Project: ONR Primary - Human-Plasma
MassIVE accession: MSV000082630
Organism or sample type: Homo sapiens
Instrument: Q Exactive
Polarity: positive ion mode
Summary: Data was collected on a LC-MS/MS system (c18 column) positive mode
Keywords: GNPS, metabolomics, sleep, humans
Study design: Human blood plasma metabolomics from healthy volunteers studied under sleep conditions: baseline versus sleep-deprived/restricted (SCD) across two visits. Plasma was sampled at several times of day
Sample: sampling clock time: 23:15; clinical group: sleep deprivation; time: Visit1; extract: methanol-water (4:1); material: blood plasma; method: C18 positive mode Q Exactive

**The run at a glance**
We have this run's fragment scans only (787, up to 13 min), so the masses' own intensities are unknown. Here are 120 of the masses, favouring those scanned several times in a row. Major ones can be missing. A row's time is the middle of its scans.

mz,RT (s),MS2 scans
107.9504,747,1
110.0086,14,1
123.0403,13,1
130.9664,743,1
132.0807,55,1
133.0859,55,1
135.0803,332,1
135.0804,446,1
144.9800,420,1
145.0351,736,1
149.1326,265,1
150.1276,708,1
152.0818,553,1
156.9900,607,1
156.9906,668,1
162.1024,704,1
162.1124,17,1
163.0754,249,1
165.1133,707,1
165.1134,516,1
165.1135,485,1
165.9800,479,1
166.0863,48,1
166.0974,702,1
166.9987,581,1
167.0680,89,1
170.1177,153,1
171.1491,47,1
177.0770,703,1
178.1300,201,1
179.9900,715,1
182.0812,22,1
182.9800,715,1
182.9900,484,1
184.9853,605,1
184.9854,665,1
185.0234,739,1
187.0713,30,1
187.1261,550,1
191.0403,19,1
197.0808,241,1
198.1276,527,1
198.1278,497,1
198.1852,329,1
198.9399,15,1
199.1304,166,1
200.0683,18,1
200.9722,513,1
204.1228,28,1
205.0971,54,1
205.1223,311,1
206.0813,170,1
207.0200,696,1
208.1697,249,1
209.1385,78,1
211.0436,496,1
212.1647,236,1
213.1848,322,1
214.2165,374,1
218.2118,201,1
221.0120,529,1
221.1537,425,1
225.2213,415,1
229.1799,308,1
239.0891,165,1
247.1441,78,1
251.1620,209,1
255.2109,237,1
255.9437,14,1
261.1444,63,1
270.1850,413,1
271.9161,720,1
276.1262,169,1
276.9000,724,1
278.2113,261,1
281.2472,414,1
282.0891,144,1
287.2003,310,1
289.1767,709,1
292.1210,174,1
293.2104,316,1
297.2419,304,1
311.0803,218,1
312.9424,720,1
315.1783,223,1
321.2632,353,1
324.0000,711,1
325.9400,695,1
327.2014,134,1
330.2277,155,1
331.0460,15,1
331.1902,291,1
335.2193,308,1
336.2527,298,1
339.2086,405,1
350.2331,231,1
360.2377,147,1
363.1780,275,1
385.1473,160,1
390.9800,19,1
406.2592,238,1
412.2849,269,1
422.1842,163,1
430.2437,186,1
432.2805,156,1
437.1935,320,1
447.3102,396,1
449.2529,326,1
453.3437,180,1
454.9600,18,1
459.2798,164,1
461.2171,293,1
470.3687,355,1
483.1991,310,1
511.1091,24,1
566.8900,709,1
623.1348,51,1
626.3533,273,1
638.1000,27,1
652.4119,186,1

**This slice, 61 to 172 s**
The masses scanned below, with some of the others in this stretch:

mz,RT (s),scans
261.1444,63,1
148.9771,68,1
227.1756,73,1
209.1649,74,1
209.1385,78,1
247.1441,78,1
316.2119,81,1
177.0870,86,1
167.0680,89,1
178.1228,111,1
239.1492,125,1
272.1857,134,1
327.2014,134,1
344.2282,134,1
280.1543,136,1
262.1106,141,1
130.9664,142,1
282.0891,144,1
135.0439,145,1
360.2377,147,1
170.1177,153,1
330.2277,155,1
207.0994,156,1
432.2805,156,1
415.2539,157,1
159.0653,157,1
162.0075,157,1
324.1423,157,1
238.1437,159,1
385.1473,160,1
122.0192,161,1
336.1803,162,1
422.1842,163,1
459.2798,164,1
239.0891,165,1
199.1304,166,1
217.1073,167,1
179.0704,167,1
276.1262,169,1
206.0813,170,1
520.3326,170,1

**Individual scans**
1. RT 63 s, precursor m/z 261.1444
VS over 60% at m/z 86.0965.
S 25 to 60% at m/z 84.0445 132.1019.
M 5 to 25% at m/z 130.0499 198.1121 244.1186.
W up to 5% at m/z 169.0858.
C11H20N2O5, seen as [M+H]+. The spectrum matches gamma-Glutamylleucine, CC(C)CC(NC(=O)CCC(N)C(=O)O)C(=O)O (MSI level 2). Stereochemistry is not determined.
Peak assignments: m/z 84.0445 C4H6NO+; m/z 86.0965 C5H12N+; m/z 130.0499 C5H8NO3+; m/z 132.1019 C6H14NO2+; m/z 169.0858 C9H13O3+ (loss of C2H8N2O2); m/z 198.1121 C10H16NO3+ (loss of CH5NO2); m/z 244.1186 C11H18NO5+ (loss of NH3)

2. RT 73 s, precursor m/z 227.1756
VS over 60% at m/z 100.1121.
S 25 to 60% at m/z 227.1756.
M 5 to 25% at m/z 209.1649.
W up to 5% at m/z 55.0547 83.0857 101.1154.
Ion formula C12H23N2O2+; adduct and structure open.
Peak assignments: m/z 83.0857 C6H11+; m/z 100.1121 C6H14N+; m/z 209.1649 C12H21N2O+ (loss of H2O); m/z 227.1756 C12H23N2O2+ (precursor)

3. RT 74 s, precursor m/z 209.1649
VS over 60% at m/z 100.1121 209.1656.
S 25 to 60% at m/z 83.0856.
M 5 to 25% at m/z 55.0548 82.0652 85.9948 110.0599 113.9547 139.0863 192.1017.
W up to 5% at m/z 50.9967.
Ion formula C12H21N2O+; adduct and structure open.
Peak assignments: m/z 55.0548 C4H7+; m/z 82.0652 C5H8N+; m/z 83.0856 C6H11+; m/z 100.1121 C6H14N+; m/z 110.0599 C6H8NO+ (loss of C6H13N); m/z 139.0863 C7H11N2O+ (loss of C5H10); m/z 209.1656 C12H21N2O+ (precursor)

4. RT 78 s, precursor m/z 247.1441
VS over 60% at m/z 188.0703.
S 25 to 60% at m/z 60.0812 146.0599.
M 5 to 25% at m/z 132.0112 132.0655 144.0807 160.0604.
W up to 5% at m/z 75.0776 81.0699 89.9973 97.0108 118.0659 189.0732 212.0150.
Ion formula C14H19N2O2+; adduct and structure open.
Peak assignments: m/z 60.0812 C3H10N+; m/z 144.0807 C10H10N+; m/z 146.0599 C9H8NO+; m/z 188.0703 C11H10NO2+ (loss of C3H9N)

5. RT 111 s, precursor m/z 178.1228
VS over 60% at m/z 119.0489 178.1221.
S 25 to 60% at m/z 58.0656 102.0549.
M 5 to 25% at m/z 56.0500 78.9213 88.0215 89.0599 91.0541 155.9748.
Ion formula C11H16NO+; adduct and structure open.
Peak assignments: m/z 56.0500 C3H6N+; m/z 58.0656 C3H8N+; m/z 91.0541 C7H7+ (loss of C4H9NO); m/z 119.0489 C8H7O+ (loss of C3H9N); m/z 178.1221 C11H16NO+ (precursor)
Possible structures for C11H16NO [M]+ (probability): (3-formylphenyl)methyl-trimethylazanium, C[N+](C)(C)Cc1cccc(C=O)c1, p=0.34; (2-formylphenyl)methyl-trimethylazanium, C[N+](C)(C)Cc1ccccc1C=O, p=0.27; trimethyl(phenacyl)azanium, C[N+](C)(C)CC(=O)c1ccccc1, p=0.16; (4-formylphenyl)methyl-trimethylazanium, C[N+](C)(C)Cc1ccc(C=O)cc1, p=0.04; not listed, p=0.19

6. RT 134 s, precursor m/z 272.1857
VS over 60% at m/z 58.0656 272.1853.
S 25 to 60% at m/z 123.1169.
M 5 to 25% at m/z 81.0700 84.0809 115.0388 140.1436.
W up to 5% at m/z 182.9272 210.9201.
C14H26NO4+; most likely C14H25NO4 as [M+H]+. No structure assigned.
Peak assignments: m/z 58.0656 C3H8N+; m/z 81.0700 C6H9+; m/z 84.0809 C5H10N+; m/z 115.0388 C5H7O3+; m/z 123.1169 C9H15+; m/z 140.1436 C9H18N+; m/z 272.1853 C14H26NO4+ (precursor)
Possible structures for C14H25NO4 [M+H]+ (probability): COC(=O)CCC(=O)OC1CC(C)(C)NC(C)(C)C1, p=0.25; CC1(C)CC(OC(=O)CCCC(=O)O)CC(C)(C)N1, p=0.23; CC(CC(=O)OC1CC(C)(C)NC(C)(C)C1)C(=O)O, p=0.04; not listed, p=0.48

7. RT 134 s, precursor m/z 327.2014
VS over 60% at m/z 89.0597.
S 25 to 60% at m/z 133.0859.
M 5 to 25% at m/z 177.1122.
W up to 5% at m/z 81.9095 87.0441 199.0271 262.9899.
C14H30O8, seen as [M+H]+; assigned to heptaethylene glycol, OCCOCCOCCOCCOCCOCCOCCO.
Peak assignments: m/z 89.0597 C4H9O2+ (piece *CCOCCO); m/z 133.0859 C6H13O3+ (piece *CCOCCOCCO); m/z 177.1122 C8H17O4+ (piece *CCOCCOCCOCCO)
Possible structures for C14H30O8 [M+H]+ (probability): heptaethylene glycol, OCCOCCOCCOCCOCCOCCOCCO, p=0.97; not listed, p=0.03

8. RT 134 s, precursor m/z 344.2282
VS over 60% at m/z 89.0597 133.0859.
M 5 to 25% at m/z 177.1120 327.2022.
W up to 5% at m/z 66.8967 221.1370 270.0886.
Appears at about the same time as scan 7, and together they fit one molecule, C14H30O8, as [M+H]+ there and [M+NH4]+ here. C14H30O8, seen as [M+NH4]+; assigned to heptaethylene glycol, OCCOCCOCCOCCOCCOCCOCCO.
Peak assignments: m/z 89.0597 C4H9O2+ (piece *CCOCCO); m/z 133.0859 C6H13O3+ (piece *CCOCCOCCO); m/z 177.1120 C8H17O4+ (piece *CCOCCOCCOCCO); m/z 327.2022 C14H31O8+ (loss of NH3)
Possible structures for C14H30O8 [M+NH4]+ (probability): heptaethylene glycol, OCCOCCOCCOCCOCCOCCOCCO, p=0.96; not listed, p=0.04

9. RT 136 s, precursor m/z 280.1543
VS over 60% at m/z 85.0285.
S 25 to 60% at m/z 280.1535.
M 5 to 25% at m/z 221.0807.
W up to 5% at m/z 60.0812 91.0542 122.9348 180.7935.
Ion formula C15H22NO4+; adduct and structure open.
Peak assignments: m/z 60.0812 C3H10N+; m/z 85.0285 C4H5O2+; m/z 221.0807 C12H13O4+ (loss of C3H9N); m/z 280.1535 C15H22NO4+ (precursor)

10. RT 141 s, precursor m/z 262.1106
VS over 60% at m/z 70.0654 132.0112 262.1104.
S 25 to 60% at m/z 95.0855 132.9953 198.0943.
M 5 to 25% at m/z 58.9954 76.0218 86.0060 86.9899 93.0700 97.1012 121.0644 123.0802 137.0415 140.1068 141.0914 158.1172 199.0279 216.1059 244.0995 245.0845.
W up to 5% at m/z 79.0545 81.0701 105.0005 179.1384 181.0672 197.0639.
C11H20NO4S+; most likely C11H19NO4S as [M+H]+. No structure assigned. Class: Carboxylic acids and derivatives.
Peak assignments: m/z 58.9954 C2H3S+; m/z 70.0654 C4H8N+; m/z 76.0218 C2H6NS+; m/z 79.0545 C6H7+; m/z 81.0701 C6H9+; m/z 86.0060 C3H4NS+; m/z 86.9899 C3H3OS+; m/z 93.0700 C7H9+; m/z 95.0855 C7H11+; m/z 97.1012 C7H13+; m/z 121.0644 C8H9O+; m/z 123.0802 C8H11O+; m/z 132.0112 C4H6NO2S+; m/z 132.9953 C4H5O3S+; m/z 137.0415 C8H9S+; m/z 140.1068 C8H14NO+; m/z 141.0914 C8H13O2+; m/z 158.1172 C8H16NO2+; m/z 181.0672 C10H13OS+; m/z 198.0943 C10H16NOS+ (loss of CH2O2 + H2O); m/z 216.1059 C10H18NO2S+ (loss of CH2O2); m/z 244.0995 C11H18NO3S+ (loss of H2O); m/z 245.0845 C11H17O4S+ (loss of NH3); m/z 262.1104 C11H20NO4S+ (precursor)
Possible structures for C11H19NO4S [M+H]+ (probability): O=C(O)CCCCCCC1NC(C(=O)O)CS1 (in silico), p=0.19; not listed, p=0.81

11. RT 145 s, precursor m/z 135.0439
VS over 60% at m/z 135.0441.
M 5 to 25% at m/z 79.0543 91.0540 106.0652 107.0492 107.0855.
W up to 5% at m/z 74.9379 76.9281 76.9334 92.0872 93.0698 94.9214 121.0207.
Ion formula C8H7O2+; adduct and structure open.
Peak assignments: m/z 79.0543 C6H7+ (loss of C2O2); m/z 91.0540 C7H7+ (loss of CO2); m/z 107.0492 C7H7O+ (loss of CO); m/z 135.0441 C8H7O2+ (precursor)
Possible structures (probability): Phthalide, O=C1OCc2ccccc21 as [M+H]+, p=0.34; Mandelic acid, O=C(O)C(O)c1ccccc1 as [M+H-H2O]+, p=0.05; 2-(hydroxymethyl)benzoic acid, O=C(O)c1ccccc1CO as [M+H-H2O]+, p=0.04; not listed, p=0.57

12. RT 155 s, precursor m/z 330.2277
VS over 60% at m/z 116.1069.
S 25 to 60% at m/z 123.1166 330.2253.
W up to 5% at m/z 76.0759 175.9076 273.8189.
C17H32NO5+; most likely C17H31NO5 as [M+H]+. No structure assigned.
Peak assignments: m/z 76.0759 C3H10NO+; m/z 116.1069 C6H14NO+; m/z 123.1166 C9H15+; m/z 330.2253 C17H32NO5+ (precursor)
Possible structures for C17H31NO5 [M+H]+ (probability): COCCN1C(C)(C)CC(OC(=O)CCCC(=O)O)CC1(C)C (in silico), p=0.09; COCCN1C(C)(C)CC(OC(=O)CCC(=O)OC)CC1(C)C (in silico), p=0.06; not listed, p=0.85

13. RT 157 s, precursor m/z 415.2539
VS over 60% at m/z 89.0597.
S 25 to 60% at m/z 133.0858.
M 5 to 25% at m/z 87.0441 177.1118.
C18H38O10, seen as [M+H]+; assigned to Nonaethylene glycol, OCCOCCOCCOCCOCCOCCOCCOCCOCCO.
Peak assignments: m/z 87.0441 C4H7O2+; m/z 89.0597 C4H9O2+ (piece *CCOCCO); m/z 133.0858 C6H13O3+ (piece *CCOCCOCCO); m/z 177.1118 C8H17O4+ (piece *CCOCCOCCOCCO)
Possible structures for C18H38O10 [M+H]+ (probability): Nonaethylene glycol, OCCOCCOCCOCCOCCOCCOCCOCCOCCO, p=0.92; not listed, p=0.08

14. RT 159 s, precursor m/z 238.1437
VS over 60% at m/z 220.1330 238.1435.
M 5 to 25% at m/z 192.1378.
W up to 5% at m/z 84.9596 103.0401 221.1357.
C13H20NO3+; most likely C13H19NO3 as [M+H]+. No structure assigned.
Peak assignments: m/z 192.1378 C12H18NO+ (loss of CH2O2); m/z 220.1330 C13H18NO2+ (loss of H2O); m/z 238.1435 C13H20NO3+ (precursor)

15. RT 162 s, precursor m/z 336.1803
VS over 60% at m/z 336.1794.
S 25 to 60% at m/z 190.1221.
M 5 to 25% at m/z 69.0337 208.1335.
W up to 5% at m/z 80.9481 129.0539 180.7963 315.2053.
Ion formula C18H26NO5+; adduct and structure open.
Peak assignments: m/z 69.0337 C4H5O+; m/z 129.0539 C6H9O3+; m/z 190.1221 C12H16NO+; m/z 208.1335 C12H18NO2+; m/z 336.1794 C18H26NO5+ (precursor)

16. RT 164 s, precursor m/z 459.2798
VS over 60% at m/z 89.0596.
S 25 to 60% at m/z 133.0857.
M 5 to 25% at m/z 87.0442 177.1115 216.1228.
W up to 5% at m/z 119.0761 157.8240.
C20H42O11, seen as [M+H]+; assigned to decaethylene glycol, OCCOCCOCCOCCOCCOCCOCCOCCOCCOCCO.
Peak assignments: m/z 87.0442 C4H7O2+; m/z 89.0596 C4H9O2+ (piece *CCOCCO); m/z 133.0857 C6H13O3+ (piece *CCOCCOCCO); m/z 177.1115 C8H17O4+ (piece *CCOCCOCCOCCO)
Possible structures for C20H42O11 [M+H]+ (probability): decaethylene glycol, OCCOCCOCCOCCOCCOCCOCCOCCOCCOCCO, p=0.90; not listed, p=0.10

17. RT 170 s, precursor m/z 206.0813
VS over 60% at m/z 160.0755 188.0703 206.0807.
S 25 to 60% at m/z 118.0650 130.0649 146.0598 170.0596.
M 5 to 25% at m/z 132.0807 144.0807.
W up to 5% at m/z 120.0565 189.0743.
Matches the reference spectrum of Indolelactic acid. Formula C11H11NO3, ion [M+H]+, structure O=C(O)C(O)Cc1c[nH]c2ccccc12. A positional isomer or stereoisomer could give the same spectrum.
Peak assignments: m/z 118.0650 C8H8N+ (piece *c1c[nH]c2ccccc12); m/z 130.0649 C9H8N+ indolylmethyl (quinolinium); m/z 132.0807 C9H10N+ (piece *Cc1c[nH]c2ccccc12); m/z 144.0807 C10H10N+ (loss of CH2O3); m/z 146.0598 C9H8NO+ (loss of C2H4O2); m/z 160.0755 C10H10NO+ (loss of CH2O2); m/z 170.0596 C11H8NO+ (loss of 2 H2O); m/z 188.0703 C11H10NO2+ (loss of H2O); m/z 206.0807 C11H12NO3+ (precursor)

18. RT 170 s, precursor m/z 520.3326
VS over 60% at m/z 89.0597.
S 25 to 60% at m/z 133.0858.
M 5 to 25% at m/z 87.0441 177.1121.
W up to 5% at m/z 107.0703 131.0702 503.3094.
Level 2: undecaethylene glycol | C22H46O12 | [M+NH4]+ | OCCOCCOCCOCCOCCOCCOCCOCCOCCOCCOCCO.
Peak assignments: m/z 87.0441 C4H7O2+; m/z 89.0597 C4H9O2+ (piece *CCOCCO); m/z 131.0702 C6H11O3+; m/z 133.0858 C6H13O3+ (piece *CCOCCOCCO); m/z 177.1121 C8H17O4+ (piece *CCOCCOCCOCCO)

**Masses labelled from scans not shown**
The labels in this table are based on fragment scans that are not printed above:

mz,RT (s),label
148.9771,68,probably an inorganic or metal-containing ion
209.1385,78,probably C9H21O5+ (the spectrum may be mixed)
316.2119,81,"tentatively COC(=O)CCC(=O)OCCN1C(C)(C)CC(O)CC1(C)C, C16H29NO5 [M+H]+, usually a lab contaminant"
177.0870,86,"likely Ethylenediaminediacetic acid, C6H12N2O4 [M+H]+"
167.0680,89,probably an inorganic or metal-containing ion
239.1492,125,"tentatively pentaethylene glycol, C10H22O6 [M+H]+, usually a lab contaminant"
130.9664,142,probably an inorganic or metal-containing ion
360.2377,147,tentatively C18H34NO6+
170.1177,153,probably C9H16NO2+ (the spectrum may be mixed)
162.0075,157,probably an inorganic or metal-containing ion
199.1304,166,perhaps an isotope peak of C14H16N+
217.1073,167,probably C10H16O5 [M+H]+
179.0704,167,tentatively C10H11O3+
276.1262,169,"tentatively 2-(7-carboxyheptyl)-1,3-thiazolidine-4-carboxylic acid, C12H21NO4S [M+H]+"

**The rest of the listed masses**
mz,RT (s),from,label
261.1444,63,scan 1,"putatively gamma-Glutamylleucine or an isomer, C11H20N2O5 [M+H]+"
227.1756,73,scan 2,C12H23N2O2+
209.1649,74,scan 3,C12H21N2O+
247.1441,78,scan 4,C14H19N2O2+
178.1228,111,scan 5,C11H16NO+
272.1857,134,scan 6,probably C14H25NO4 [M+H]+
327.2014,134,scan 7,"heptaethylene glycol, C14H30O8 [M+H]+, usually a lab contaminant"
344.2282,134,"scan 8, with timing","probably [M+NH4]+ of the molecule that gives 327.2014 (heptaethylene glycol), usually a lab contaminant"
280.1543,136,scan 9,C15H22NO4+
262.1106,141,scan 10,probably C11H19NO4S [M+H]+
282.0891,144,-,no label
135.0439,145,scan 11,C8H7O2+
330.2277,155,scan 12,probably C17H31NO5 [M+H]+
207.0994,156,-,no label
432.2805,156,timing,"probably [M+NH4]+ of the molecule that gives 415.2539 (Nonaethylene glycol), usually a lab contaminant"
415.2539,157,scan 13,"Nonaethylene glycol, C18H38O10 [M+H]+, usually a lab contaminant"
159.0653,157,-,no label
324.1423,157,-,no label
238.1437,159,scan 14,probably C13H19NO3 [M+H]+
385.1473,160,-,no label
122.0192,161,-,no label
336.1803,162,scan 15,C18H26NO5+
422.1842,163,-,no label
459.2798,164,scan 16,"decaethylene glycol, C20H42O11 [M+H]+, usually a lab contaminant"
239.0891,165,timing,probably [M+Na]+ of the molecule that gives 217.1073 (C10H16O5)
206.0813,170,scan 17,"putatively Indolelactic acid, C11H11NO3 [M+H]+"
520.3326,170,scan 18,"putatively undecaethylene glycol, C22H46O12 [M+NH4]+, usually a lab contaminant"

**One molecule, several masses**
- At 134 s, 2 masses probably come from one molecule, heptaethylene glycol (C14H30O8), usually a lab contaminant: 327.2014 [M+H]+ and 344.2282 [M+NH4]+.
- At 157 s, 2 masses probably come from one molecule, Nonaethylene glycol (C18H38O10), usually a lab contaminant: 415.2539 [M+H]+ and 432.2805 [M+NH4]+.
- At 167 s, 2 masses probably come from one molecule, C10H16O5: 217.1073 [M+H]+ and 239.0891 [M+Na]+.